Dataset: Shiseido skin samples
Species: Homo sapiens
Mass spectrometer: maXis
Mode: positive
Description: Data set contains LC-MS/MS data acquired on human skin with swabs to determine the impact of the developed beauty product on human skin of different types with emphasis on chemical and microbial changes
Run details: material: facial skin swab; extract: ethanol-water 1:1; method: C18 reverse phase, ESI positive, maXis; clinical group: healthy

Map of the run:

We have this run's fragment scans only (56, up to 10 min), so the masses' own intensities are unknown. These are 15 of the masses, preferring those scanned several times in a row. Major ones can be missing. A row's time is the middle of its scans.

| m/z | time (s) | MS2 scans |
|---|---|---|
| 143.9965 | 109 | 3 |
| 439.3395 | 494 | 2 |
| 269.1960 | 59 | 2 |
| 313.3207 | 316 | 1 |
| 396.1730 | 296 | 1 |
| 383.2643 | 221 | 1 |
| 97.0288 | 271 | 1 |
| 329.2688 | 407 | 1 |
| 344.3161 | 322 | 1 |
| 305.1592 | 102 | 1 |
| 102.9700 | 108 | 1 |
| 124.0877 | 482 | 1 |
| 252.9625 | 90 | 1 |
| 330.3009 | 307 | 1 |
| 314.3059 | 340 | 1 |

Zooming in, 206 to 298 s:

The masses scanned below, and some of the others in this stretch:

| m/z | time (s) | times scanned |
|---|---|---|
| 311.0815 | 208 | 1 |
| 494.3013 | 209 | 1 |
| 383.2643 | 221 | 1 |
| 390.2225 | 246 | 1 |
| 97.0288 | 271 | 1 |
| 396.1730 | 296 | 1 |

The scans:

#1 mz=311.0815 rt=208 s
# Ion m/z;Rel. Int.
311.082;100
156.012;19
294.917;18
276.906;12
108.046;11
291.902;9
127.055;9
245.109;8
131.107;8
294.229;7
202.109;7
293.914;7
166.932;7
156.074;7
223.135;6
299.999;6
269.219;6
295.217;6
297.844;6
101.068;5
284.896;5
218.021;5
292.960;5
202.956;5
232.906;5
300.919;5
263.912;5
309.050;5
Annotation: [M+H]+ of C12H14N4O4S; best candidate, uncertain: Sulfadimethoxine, COc1cc(NS(=O)(=O)c2ccc(N)cc2)nc(OC)n1.

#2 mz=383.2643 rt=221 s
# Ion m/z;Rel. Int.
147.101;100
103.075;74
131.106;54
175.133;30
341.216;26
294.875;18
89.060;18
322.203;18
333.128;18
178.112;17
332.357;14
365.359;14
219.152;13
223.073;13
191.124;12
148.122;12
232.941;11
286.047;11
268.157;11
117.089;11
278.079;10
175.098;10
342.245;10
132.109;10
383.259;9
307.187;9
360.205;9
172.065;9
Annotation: Best ion formula, uncertain: C18H39O8+. Confidence 0.64.
Ranked candidates for C18H38O8 [M+H]+:
- 38% COCCOCCOCCOCCOCCOCCOCCOC(C)C
- 6% CCOCCOCCOCCCOC(O)CCOCCOCCOCC
- 5% CCOCCOCCOCCCOC(CCO)OCCOCCOCC
- 51% not listed
Fragment ions:
- 341.216 C15H33O8+ (loss of C3H6)
- 175.133 C9H19O3+
- 175.098 C8H15O4+
- 147.101 C7H15O3+
- 131.106 C7H15O2+
- 103.075 C5H11O2+
- 89.060 C4H9O2+

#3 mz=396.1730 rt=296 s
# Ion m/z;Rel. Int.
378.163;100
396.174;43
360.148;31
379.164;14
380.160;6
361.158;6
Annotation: Best ion formula, uncertain: C21H28ClFNO3+. This ion alone may not settle the call. Confidence 0.84.
Fragment ions:
- 396.174 precursor
- 378.163 C21H26ClFNO2+ (loss of H2O)
- 361.158 C21H26ClO3+ (loss of H2FN)

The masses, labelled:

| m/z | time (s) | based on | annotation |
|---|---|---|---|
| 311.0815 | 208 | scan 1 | tentatively Sulfadimethoxine, C12H14N4O4S [M+H]+, often an added standard |
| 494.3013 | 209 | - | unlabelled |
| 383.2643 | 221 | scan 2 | tentatively C18H39O8+ |
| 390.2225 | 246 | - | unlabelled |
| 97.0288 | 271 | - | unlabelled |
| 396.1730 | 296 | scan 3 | tentatively C21H28ClFNO3+ |